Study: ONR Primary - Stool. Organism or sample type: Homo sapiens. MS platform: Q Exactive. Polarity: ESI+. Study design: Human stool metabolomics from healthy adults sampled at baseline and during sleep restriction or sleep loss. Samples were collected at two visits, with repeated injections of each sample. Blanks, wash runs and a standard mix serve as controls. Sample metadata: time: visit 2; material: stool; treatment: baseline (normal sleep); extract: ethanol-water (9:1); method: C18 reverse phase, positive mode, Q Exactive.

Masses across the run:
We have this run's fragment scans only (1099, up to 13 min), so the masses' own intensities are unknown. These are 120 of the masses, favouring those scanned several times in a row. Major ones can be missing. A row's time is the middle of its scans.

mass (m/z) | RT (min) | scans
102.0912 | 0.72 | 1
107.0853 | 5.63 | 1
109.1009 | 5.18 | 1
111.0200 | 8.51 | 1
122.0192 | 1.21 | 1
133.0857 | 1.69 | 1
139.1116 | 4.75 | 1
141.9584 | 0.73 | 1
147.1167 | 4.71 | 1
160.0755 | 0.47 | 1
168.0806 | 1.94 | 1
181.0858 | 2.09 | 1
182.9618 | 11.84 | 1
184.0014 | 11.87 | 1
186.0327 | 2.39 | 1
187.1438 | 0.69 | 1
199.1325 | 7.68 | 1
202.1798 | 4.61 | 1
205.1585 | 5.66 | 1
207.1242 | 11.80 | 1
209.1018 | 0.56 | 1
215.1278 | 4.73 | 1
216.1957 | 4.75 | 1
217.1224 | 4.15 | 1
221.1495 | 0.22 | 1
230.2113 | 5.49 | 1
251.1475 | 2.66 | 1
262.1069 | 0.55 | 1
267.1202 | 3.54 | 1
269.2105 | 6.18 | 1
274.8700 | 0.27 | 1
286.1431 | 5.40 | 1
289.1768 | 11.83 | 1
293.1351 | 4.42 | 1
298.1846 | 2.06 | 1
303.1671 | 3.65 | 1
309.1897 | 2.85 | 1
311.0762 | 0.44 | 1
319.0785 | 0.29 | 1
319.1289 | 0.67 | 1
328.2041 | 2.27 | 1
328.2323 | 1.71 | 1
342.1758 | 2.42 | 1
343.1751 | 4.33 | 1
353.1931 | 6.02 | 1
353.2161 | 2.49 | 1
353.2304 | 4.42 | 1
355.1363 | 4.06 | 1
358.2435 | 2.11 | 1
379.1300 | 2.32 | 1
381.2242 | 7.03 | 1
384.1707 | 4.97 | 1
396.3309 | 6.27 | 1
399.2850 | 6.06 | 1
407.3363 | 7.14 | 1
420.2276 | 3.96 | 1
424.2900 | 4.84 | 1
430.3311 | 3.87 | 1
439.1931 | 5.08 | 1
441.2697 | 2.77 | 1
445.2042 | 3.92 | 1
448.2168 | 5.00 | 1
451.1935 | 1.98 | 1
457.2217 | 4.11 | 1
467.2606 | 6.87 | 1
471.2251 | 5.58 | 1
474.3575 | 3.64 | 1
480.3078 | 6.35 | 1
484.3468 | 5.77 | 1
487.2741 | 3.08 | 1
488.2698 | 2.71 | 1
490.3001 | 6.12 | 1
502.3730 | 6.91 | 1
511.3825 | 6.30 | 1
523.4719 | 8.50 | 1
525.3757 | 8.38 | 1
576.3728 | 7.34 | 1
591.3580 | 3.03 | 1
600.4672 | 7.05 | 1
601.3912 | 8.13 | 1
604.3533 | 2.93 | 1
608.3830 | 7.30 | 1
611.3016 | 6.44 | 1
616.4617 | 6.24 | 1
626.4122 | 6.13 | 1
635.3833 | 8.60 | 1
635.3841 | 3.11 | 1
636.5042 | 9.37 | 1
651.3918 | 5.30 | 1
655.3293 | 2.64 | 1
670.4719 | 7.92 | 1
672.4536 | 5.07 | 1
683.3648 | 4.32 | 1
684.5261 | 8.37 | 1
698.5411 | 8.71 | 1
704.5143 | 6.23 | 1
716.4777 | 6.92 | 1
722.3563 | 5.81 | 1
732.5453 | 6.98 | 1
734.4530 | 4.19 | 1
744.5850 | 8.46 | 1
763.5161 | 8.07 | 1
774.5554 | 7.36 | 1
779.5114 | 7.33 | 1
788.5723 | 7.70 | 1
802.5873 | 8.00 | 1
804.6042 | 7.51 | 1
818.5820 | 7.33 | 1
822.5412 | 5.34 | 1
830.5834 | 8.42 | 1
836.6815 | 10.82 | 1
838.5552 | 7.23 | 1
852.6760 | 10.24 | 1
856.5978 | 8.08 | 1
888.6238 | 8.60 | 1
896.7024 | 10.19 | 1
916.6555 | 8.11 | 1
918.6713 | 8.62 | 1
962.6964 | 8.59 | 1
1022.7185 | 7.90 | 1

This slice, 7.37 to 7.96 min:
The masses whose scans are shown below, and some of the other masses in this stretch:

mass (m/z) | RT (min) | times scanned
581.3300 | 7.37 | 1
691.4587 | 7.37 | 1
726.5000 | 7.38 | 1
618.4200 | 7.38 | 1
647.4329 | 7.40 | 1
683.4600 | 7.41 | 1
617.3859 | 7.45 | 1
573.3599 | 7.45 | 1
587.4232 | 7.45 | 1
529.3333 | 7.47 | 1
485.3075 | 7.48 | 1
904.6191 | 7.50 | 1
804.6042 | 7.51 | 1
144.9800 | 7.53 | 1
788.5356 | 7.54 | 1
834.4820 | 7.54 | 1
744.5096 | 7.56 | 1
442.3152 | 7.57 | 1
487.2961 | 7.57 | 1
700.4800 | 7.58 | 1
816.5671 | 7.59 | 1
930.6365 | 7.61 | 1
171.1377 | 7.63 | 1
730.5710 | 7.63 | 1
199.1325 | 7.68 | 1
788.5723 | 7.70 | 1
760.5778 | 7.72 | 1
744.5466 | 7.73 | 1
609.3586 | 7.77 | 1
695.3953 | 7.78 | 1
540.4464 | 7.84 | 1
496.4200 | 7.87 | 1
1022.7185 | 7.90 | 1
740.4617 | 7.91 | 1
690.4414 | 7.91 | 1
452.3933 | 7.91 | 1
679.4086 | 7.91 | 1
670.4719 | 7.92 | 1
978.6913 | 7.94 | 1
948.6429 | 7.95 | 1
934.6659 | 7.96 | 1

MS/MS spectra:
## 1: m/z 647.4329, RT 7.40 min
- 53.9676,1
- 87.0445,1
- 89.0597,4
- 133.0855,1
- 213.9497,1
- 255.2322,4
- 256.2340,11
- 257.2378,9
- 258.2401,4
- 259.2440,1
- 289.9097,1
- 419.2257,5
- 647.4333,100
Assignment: Ion formula probably C32H64NaO11+.

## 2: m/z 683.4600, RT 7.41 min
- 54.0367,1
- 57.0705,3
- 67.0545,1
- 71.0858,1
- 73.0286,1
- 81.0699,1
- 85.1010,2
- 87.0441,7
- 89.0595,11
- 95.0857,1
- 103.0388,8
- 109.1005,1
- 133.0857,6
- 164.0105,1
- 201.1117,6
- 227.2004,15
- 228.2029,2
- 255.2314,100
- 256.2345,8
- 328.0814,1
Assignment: Ion formula probably C34H67O13+. Confidence 0.51.
Fragment ions: 255.2314 C16H31O2+ | 227.2004 C14H27O2+ | 201.1117 C10H17O4+ | 103.0388 C4H7O3+ | 89.0595 C4H9O2+ | 87.0441 C4H7O2+

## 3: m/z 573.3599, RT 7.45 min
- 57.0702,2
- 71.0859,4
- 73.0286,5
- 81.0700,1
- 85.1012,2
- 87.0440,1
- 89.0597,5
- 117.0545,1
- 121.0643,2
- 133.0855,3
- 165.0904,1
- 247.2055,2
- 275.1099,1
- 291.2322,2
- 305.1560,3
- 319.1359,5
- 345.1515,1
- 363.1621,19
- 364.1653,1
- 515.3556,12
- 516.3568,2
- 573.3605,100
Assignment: Ion C28H54NaO10+, likely [M+Na]+ of C28H54O10; structure open. This scan alone may not settle the call. Confidence 0.89.
Fragment ions: 573.3605 C28H54NaO10+ (precursor) | 363.1621 C14H28NaO9+ | 345.1515 C14H26NaO8+ | 319.1359 C12H24NaO8+ | 305.1560 C12H26NaO7+ | 291.2322 C19H31O2+ | 275.1099 C10H20NaO7+ | 247.2055 C17H27O+ | 165.0904 C10H13O2+ | 121.0643 C8H9O+ | 117.0545 C5H9O3+ | 89.0597 C4H9O2+ | 87.0440 C4H7O2+ | 85.1012 C6H13+ | 73.0286 C3H5O2+ | 71.0859 C5H11+ | 57.0702 C4H9+

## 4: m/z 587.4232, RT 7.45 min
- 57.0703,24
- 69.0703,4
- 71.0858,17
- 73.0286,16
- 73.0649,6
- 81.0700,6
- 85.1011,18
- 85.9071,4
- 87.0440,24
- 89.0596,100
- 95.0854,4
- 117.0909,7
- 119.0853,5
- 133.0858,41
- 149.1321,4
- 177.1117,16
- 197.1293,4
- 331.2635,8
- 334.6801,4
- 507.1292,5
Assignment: Low-mass fragments fit 117.0909 C6H13O2+, 89.0596 C4H9O2+, 87.0440 C4H7O2+, 85.1011 C6H13+, 81.0700 C6H9+, 73.0649 C4H9O+, 73.0286 C3H5O2+, 71.0858 C5H11+, 57.0703 C4H9+. Commonly read as 89.0596 (polyethylene glycol unit), though other structures fit.

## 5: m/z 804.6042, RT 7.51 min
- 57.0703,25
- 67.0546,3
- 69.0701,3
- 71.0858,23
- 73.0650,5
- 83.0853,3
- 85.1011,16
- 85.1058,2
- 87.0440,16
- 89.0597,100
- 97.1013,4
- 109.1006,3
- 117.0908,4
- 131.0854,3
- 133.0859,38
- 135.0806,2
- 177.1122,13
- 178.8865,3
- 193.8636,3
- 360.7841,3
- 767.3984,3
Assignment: Tentatively CCCCCCCCCCCCCCOCCOCCOCCOCCOCCOCCOCCOCCOCCOCCOCCOCCOCCO or a related isomer (C40H82O14, [M+NH4]+). Confidence 0.51. Class: Organooxygen compounds.
Fragment ions: 177.1122 C8H17O4+ | 117.0908 C6H13O2+ | 89.0597 C4H9O2+ | 87.0440 C4H7O2+ | 85.1011 C6H13+ | 73.0650 C4H9O+ | 71.0858 C5H11+ | 57.0703 C4H9+

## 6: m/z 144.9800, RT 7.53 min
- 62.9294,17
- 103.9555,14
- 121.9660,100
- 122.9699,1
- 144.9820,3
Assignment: Reads as inorganic or metal-containing ion. This scan alone may not settle the call. Confidence 0.78.

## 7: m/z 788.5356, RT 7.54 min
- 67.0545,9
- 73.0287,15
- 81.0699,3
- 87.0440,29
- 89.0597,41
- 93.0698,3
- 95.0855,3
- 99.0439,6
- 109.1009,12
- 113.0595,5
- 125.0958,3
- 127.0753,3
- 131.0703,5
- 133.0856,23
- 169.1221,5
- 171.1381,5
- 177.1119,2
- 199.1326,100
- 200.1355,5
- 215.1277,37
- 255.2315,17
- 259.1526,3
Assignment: Ion C38H78NO15+, likely [M+NH4]+ of C38H74O15; structure open. Confidence 0.82.
Fragment ions: 255.2315 C16H31O2+ | 215.1277 C11H19O4+ | 199.1326 C11H19O3+ | 171.1381 C10H19O2+ | 169.1221 C10H17O2+ | 131.0703 C6H11O3+ | 113.0595 C6H9O2+ | 109.1009 C8H13+ | 99.0439 C5H7O2+ | 89.0597 C4H9O2+ | 87.0440 C4H7O2+ | 73.0287 C3H5O2+ | 67.0545 C5H7+

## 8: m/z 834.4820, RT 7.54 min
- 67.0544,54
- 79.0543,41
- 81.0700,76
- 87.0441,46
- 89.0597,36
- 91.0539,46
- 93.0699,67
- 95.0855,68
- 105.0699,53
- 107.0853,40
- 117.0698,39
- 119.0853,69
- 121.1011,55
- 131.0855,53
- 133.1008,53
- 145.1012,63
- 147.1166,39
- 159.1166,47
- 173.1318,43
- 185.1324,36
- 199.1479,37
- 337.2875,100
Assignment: Low-mass fragments fit 173.1318 C13H17+, 159.1166 C12H15+, 147.1166 C11H15+, 145.1012 C11H13+, 131.0855 C10H11+, 121.1011 C9H13+, 119.0853 C9H11+, 117.0698 C9H9+, 107.0853 C8H11+, 105.0699 C8H9+, 95.0855 C7H11+, 93.0699 C7H9+, 91.0539 C7H7+, 89.0597 C4H9O2+, 87.0441 C4H7O2+, 81.0700 C6H9+, 79.0543 C6H7+, 67.0544 C5H7+. Commonly read as 91.0539 (benzyl or tropylium), 89.0597 (polyethylene glycol unit), though other structures fit.

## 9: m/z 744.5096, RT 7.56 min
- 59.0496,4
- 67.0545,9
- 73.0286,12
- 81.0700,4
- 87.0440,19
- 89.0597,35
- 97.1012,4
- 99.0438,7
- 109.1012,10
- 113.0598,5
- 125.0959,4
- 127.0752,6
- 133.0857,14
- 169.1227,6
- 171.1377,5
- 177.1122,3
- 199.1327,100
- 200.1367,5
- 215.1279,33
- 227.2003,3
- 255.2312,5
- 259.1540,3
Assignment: Ion C36H74NO14+, likely [M+NH4]+ of C36H70O14; structure open. Confidence 0.82.
Fragment ions: 255.2312 C16H31O2+ | 215.1279 C11H19O4+ | 199.1327 C11H19O3+ | 171.1377 C10H19O2+ | 169.1227 C10H17O2+ | 127.0752 C7H11O2+ | 125.0959 C8H13O+ | 113.0598 C6H9O2+ | 109.1012 C8H13+ | 99.0438 C5H7O2+ | 97.1012 C7H13+ | 89.0597 C4H9O2+ | 87.0440 C4H7O2+ | 73.0286 C3H5O2+ | 67.0545 C5H7+

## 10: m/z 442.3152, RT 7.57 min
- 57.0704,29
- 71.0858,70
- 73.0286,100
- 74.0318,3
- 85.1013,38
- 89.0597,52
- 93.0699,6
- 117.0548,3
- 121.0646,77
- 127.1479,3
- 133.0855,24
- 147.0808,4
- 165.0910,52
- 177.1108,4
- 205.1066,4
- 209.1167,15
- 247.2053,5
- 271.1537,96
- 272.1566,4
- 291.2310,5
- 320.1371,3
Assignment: Ion C24H44NO6+, likely [M+NH4]+ of C24H40O6; structure open. Confidence 0.89.
Fragment ions: 291.2310 C19H31O2+ | 271.1537 C14H23O5+ | 247.2053 C17H27O+ | 209.1167 C12H17O3+ | 205.1066 C9H17O5+ | 165.0910 C10H13O2+ | 121.0646 C8H9O+ | 93.0699 C7H9+ | 85.1013 C6H13+ | 73.0286 C3H5O2+ | 71.0858 C5H11+ | 57.0704 C4H9+

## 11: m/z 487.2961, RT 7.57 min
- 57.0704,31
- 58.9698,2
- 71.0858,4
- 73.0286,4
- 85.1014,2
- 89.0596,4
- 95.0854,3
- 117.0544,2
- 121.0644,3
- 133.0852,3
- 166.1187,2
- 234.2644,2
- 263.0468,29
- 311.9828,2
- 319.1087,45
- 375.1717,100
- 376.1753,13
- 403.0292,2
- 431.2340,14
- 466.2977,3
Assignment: Tentatively CC(C)(C)c1cc2c(c(C(C)(C)C)c1)OP(=O)(O)Oc1c(cc(C(C)(C)C)cc1C(C)(C)C)C2 (C29H43O4P, [M+H]+). Confidence 0.52. Class: Organic phosphoric acids and derivatives.
Ranked candidates for C29H43O4P [M+H]+: CC(C)(C)c1cc2c(c(C(C)(C)C)c1)OP(=O)(O)Oc1c(cc(C(C)(C)C)cc1C(C)(C)C)C2, p=0.52 | CC(C)(C)c1ccc2c(C(C)(C)C)c1Cc1c(C(C)(C)C)ccc(c1C(C)(C)C)OP(=O)(O)O2, p=0.04 | COP1(=O)Oc2c(cc(C(C)(C)C)cc2C(C)(C)C)-c2cc(C(C)(C)C)cc(C(C)(C)C)c2O1, p=0.04 | CC(C)(C)c1cc2c(c(C(C)(C)C)c1)Cc1c(cc(C(C)(C)C)cc1C(C)(C)C)OP(=O)(O)O2, p=0.04 | other, p=0.36
Fragment ions: 431.2340 C25H36O4P+ (loss of C4H8) | 375.1717 C21H28O4P+ | 319.1087 C17H20O4P+ | 263.0468 C13H12O4P+ | 57.0704 C4H9+

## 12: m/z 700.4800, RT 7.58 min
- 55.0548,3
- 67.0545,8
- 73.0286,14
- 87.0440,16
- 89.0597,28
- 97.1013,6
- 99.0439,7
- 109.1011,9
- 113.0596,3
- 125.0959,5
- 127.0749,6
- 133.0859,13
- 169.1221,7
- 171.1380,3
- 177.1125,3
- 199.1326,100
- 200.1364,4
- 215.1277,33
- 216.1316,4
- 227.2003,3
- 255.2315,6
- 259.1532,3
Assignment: Ion C34H70NO13+, likely [M+NH4]+ of C34H66O13; structure open. Confidence 0.79.
Fragment ions: 255.2315 C16H31O2+ | 215.1277 C11H19O4+ | 199.1326 C11H19O3+ | 169.1221 C10H17O2+ | 127.0749 C7H11O2+ | 125.0959 C8H13O+ | 109.1011 C8H13+ | 99.0439 C5H7O2+ | 97.1013 C7H13+ | 89.0597 C4H9O2+ | 87.0440 C4H7O2+ | 73.0286 C3H5O2+ | 67.0545 C5H7+

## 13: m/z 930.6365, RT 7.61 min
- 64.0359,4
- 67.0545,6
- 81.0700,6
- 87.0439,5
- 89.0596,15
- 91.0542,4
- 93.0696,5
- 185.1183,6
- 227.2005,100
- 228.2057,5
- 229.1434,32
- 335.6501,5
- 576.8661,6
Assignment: Ion formula probably C46H92NO17+. Confidence 0.71.
Ranked candidates for C46H88O17 [M+NH4]+: CCCCCCCCCCCC(=O)OCCOCCOCCOCCOCCOCCOCCOCCOCCOCCOCCOCCOC(=O)CCCCCCCCC(=O)O (in silico), p=0.21 | other, p=0.79
Fragment ions: 229.1434 C12H21O4+ | 227.2005 C14H27O2+ | 93.0696 C7H9+ | 89.0596 C4H9O2+ | 87.0439 C4H7O2+ | 81.0700 C6H9+ | 67.0545 C5H7+

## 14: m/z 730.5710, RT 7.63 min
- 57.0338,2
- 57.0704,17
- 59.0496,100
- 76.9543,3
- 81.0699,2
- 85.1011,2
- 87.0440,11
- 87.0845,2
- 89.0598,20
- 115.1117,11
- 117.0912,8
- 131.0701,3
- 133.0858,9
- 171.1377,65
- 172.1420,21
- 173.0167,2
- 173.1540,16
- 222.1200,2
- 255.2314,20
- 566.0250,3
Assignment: Ion C37H80NO12+, likely [M+NH4]+ of C37H76O12; structure open. Confidence 0.76. Class: Organooxygen compounds.
Ranked candidates for C37H76O12 [M+NH4]+: CCCCOCC(C)OCC(C)OCC(C)OCC(C)OCC(C)OCC(C)OCC(C)OCC(C)OCC(C)OCC(C)OCC(C)O, p=0.19 | CCCCOC(C)COC(C)COC(C)COC(C)COC(C)COC(C)COC(C)COC(C)COC(C)COC(C)COC(C)CO, p=0.11 | other, p=0.70
Fragment ions: 255.2314 C16H31O2+ | 173.1540 C10H21O2+ | 171.1377 C10H19O2+ | 117.0912 C6H13O2+ | 115.1117 C7H15O+ | 89.0598 C4H9O2+ | 87.0440 C4H7O2+ | 59.0496 C3H7O+ | 57.0704 C4H9+

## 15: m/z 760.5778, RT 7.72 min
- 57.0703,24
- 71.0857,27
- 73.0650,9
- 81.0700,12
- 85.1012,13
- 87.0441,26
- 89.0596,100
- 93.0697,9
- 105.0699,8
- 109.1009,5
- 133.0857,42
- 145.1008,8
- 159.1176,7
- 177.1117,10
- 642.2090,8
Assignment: Tentatively CCCCCCCCCCCCCCOCCOCCOCCOCCOCCOCCOCCOCCOCCOCCOCCOCCO or a related isomer (C38H78O13, [M+NH4]+). Confidence 0.50. Class: Organooxygen compounds.
Fragment ions: 177.1117 C8H17O4+ | 159.1176 C12H15+ | 145.1008 C11H13+ | 109.1009 C8H13+ | 105.0699 C8H9+ | 93.0697 C7H9+ | 89.0596 C4H9O2+ | 87.0441 C4H7O2+ | 85.1012 C6H13+ | 81.0700 C6H9+ | 73.0650 C4H9O+ | 71.0857 C5H11+ | 57.0703 C4H9+

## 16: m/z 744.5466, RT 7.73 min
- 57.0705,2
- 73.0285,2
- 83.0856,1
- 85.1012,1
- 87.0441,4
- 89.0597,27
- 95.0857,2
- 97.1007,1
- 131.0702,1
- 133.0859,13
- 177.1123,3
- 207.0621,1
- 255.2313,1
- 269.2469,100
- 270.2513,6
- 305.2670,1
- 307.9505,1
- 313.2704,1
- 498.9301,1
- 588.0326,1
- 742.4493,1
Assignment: Ion C37H78NO13+, likely [M+NH4]+ of C37H74O13; structure open. Confidence 0.89.
Ranked candidates for C37H74O13 [M+NH4]+: CCCCCCCCCCCCCCC(=O)OCCOCCOCCOCCOCCOCCOCCOCCOCCOCCOCCO (in silico), p=0.19 | other, p=0.81
Fragment ions: 269.2469 C17H33O2+ | 89.0597 C4H9O2+ | 87.0441 C4H7O2+

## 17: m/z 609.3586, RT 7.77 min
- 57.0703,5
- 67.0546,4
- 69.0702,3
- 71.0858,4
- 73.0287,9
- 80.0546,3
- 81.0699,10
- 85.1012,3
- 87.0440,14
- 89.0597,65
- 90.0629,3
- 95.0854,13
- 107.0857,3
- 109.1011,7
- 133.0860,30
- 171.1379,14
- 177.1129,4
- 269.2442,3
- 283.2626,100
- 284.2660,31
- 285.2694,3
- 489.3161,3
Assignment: Low-mass fragments fit 171.1379 C10H19O2+, 109.1011 C8H13+, 95.0854 C7H11+, 89.0597 C4H9O2+, 87.0440 C4H7O2+, 81.0699 C6H9+, 73.0287 C3H5O2+. Commonly read as 89.0597 (polyethylene glycol unit), though other structures fit.

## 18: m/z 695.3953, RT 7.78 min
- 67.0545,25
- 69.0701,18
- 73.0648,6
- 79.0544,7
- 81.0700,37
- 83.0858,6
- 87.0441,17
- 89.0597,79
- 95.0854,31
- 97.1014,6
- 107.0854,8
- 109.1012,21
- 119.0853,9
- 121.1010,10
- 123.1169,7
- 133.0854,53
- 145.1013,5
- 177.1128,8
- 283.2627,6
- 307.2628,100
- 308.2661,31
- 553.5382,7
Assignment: Low-mass fragments fit 145.1013 C11H13+, 123.1169 C9H15+, 121.1010 C9H13+, 119.0853 C9H11+, 109.1012 C8H13+, 107.0854 C8H11+, 97.1014 C7H13+, 95.0854 C7H11+, 89.0597 C4H9O2+, 87.0441 C4H7O2+, 83.0858 C6H11+, 81.0700 C6H9+, 79.0544 C6H7+, 73.0648 C4H9O+, 69.0701 C5H9+, 67.0545 C5H7+. Commonly read as 89.0597 (polyethylene glycol unit), though other structures fit. Formula candidates: C32H59N2O14+, score 0.20.

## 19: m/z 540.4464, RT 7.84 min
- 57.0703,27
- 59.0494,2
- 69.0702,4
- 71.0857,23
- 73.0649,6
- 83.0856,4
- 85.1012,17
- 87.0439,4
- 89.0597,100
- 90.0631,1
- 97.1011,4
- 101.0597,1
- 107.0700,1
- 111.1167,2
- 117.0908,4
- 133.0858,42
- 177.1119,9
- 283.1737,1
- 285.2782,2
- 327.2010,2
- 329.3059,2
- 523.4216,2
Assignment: Tentatively CCCCCCCCCCCCCCOCCOCCOCCOCCOCCOCCOCCO or a related isomer (C28H58O8, [M+NH4]+). Confidence 0.52. Class: Organooxygen compounds.
Ranked candidates for C28H58O8 [M+NH4]+: CCCCCCCCCCCCCCOCCOCCOCCOCCOCCOCCOCCO, p=0.30 | other, p=0.70
Fragment ions: 87.0439 C4H7O2+ | 85.1012 C6H13+ | 83.0856 C6H11+ | 73.0649 C4H9O+ | 71.0857 C5H11+ | 57.0703 C4H9+

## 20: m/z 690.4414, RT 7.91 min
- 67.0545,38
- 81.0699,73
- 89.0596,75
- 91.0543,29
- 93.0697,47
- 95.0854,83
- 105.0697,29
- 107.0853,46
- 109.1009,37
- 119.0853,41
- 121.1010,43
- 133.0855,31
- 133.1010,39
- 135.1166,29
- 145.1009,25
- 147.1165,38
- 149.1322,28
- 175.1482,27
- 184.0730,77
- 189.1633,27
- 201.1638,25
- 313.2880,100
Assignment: Low-mass fragments fit 149.1322 C11H17+, 147.1165 C11H15+, 145.1009 C11H13+, 135.1166 C10H15+, 121.1010 C9H13+, 119.0853 C9H11+, 109.1009 C8H13+, 107.0853 C8H11+, 105.0697 C8H9+, 95.0854 C7H11+, 93.0697 C7H9+, 91.0543 C7H7+, 89.0596 C4H9O2+, 81.0699 C6H9+, 67.0545 C5H7+. Commonly read as 91.0543 (benzyl or tropylium), 89.0596 (polyethylene glycol unit), though other structures fit.

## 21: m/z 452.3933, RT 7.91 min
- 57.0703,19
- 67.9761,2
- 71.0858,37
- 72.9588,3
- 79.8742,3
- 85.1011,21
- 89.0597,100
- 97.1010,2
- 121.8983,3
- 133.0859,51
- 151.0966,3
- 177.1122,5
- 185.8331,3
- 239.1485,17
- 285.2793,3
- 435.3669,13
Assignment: Tentatively CCCCCCCCCCCCCCOCCOCCOCCOCCOCCO or a related isomer (C24H50O6, [M+NH4]+). Confidence 0.54. Class: Organooxygen compounds.
Fragment ions: 435.3669 C24H51O6+ (loss of NH3) | 239.1485 C10H23O6+ | 85.1011 C6H13+ | 71.0858 C5H11+ | 57.0703 C4H9+

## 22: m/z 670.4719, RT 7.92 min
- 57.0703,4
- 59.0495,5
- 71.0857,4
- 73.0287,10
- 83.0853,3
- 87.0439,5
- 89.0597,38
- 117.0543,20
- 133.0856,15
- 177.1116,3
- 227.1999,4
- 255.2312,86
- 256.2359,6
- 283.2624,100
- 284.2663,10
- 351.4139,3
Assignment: Low-mass fragments fit 117.0543 C5H9O3+, 89.0597 C4H9O2+, 87.0439 C4H7O2+, 73.0287 C3H5O2+. Commonly read as 89.0597 (polyethylene glycol unit), though other structures fit. Formula candidates: C33H68NO12+, score 0.41.

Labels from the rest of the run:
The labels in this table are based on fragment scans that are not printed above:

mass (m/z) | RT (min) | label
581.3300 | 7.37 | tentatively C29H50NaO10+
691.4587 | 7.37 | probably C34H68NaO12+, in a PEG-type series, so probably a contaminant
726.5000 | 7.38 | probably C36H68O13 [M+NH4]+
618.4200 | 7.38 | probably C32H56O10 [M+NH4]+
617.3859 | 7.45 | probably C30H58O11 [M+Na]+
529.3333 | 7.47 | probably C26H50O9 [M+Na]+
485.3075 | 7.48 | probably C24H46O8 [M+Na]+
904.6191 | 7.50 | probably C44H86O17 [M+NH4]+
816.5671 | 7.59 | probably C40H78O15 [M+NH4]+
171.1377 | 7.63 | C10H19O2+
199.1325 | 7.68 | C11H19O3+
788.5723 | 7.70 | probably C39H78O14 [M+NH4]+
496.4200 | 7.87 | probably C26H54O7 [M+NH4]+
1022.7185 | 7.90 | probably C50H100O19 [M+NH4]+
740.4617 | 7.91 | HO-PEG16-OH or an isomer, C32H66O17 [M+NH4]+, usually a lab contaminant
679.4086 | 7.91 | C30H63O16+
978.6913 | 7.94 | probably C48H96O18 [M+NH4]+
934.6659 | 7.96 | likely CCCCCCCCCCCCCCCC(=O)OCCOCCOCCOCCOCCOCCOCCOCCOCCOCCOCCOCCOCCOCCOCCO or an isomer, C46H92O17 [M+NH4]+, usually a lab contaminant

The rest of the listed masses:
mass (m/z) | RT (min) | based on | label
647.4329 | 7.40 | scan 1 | tentatively C32H64NaO11+, in a PEG-type series, so probably a contaminant
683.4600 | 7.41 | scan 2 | tentatively C34H67O13+
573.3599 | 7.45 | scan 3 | probably C28H54O10 [M+Na]+
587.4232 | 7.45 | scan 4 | unassigned
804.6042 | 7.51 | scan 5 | tentatively CCCCCCCCCCCCCCOCCOCCOCCOCCOCCOCCOCCOCCOCCOCCOCCOCCOCCO or an isomer, C40H82O14 [M+NH4]+, usually a lab contaminant
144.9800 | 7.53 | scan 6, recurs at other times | probably an inorganic or metal-containing ion (perhaps background, or a peak's tail)
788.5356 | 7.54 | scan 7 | probably C38H74O15 [M+NH4]+
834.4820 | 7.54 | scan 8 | unassigned
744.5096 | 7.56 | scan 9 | probably C36H70O14 [M+NH4]+
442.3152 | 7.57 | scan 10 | probably C24H40O6 [M+NH4]+
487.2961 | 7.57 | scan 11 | tentatively CC(C)(C)c1cc2c(c(C(C)(C)C)c1)OP(=O)(O)Oc1c(cc(C(C)(C)C)cc1C(C)(C)C)C2, C29H43O4P [M+H]+, usually a lab contaminant
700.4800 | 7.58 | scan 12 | probably C34H66O13 [M+NH4]+
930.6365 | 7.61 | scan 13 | tentatively C46H92NO17+
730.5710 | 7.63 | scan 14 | probably C37H76O12 [M+NH4]+
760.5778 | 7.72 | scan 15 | tentatively CCCCCCCCCCCCCCOCCOCCOCCOCCOCCOCCOCCOCCOCCOCCOCCOCCO or an isomer, C38H78O13 [M+NH4]+, usually a lab contaminant
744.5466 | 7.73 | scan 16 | probably C37H74O13 [M+NH4]+
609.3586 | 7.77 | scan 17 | unassigned
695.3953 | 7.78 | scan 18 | unassigned
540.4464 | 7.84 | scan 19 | tentatively CCCCCCCCCCCCCCOCCOCCOCCOCCOCCOCCOCCO or an isomer, C28H58O8 [M+NH4]+, usually a lab contaminant
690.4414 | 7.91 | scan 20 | unassigned
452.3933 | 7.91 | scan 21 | tentatively CCCCCCCCCCCCCCOCCOCCOCCOCCOCCO or an isomer, C24H50O6 [M+NH4]+, usually a lab contaminant
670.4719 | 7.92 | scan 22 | unassigned
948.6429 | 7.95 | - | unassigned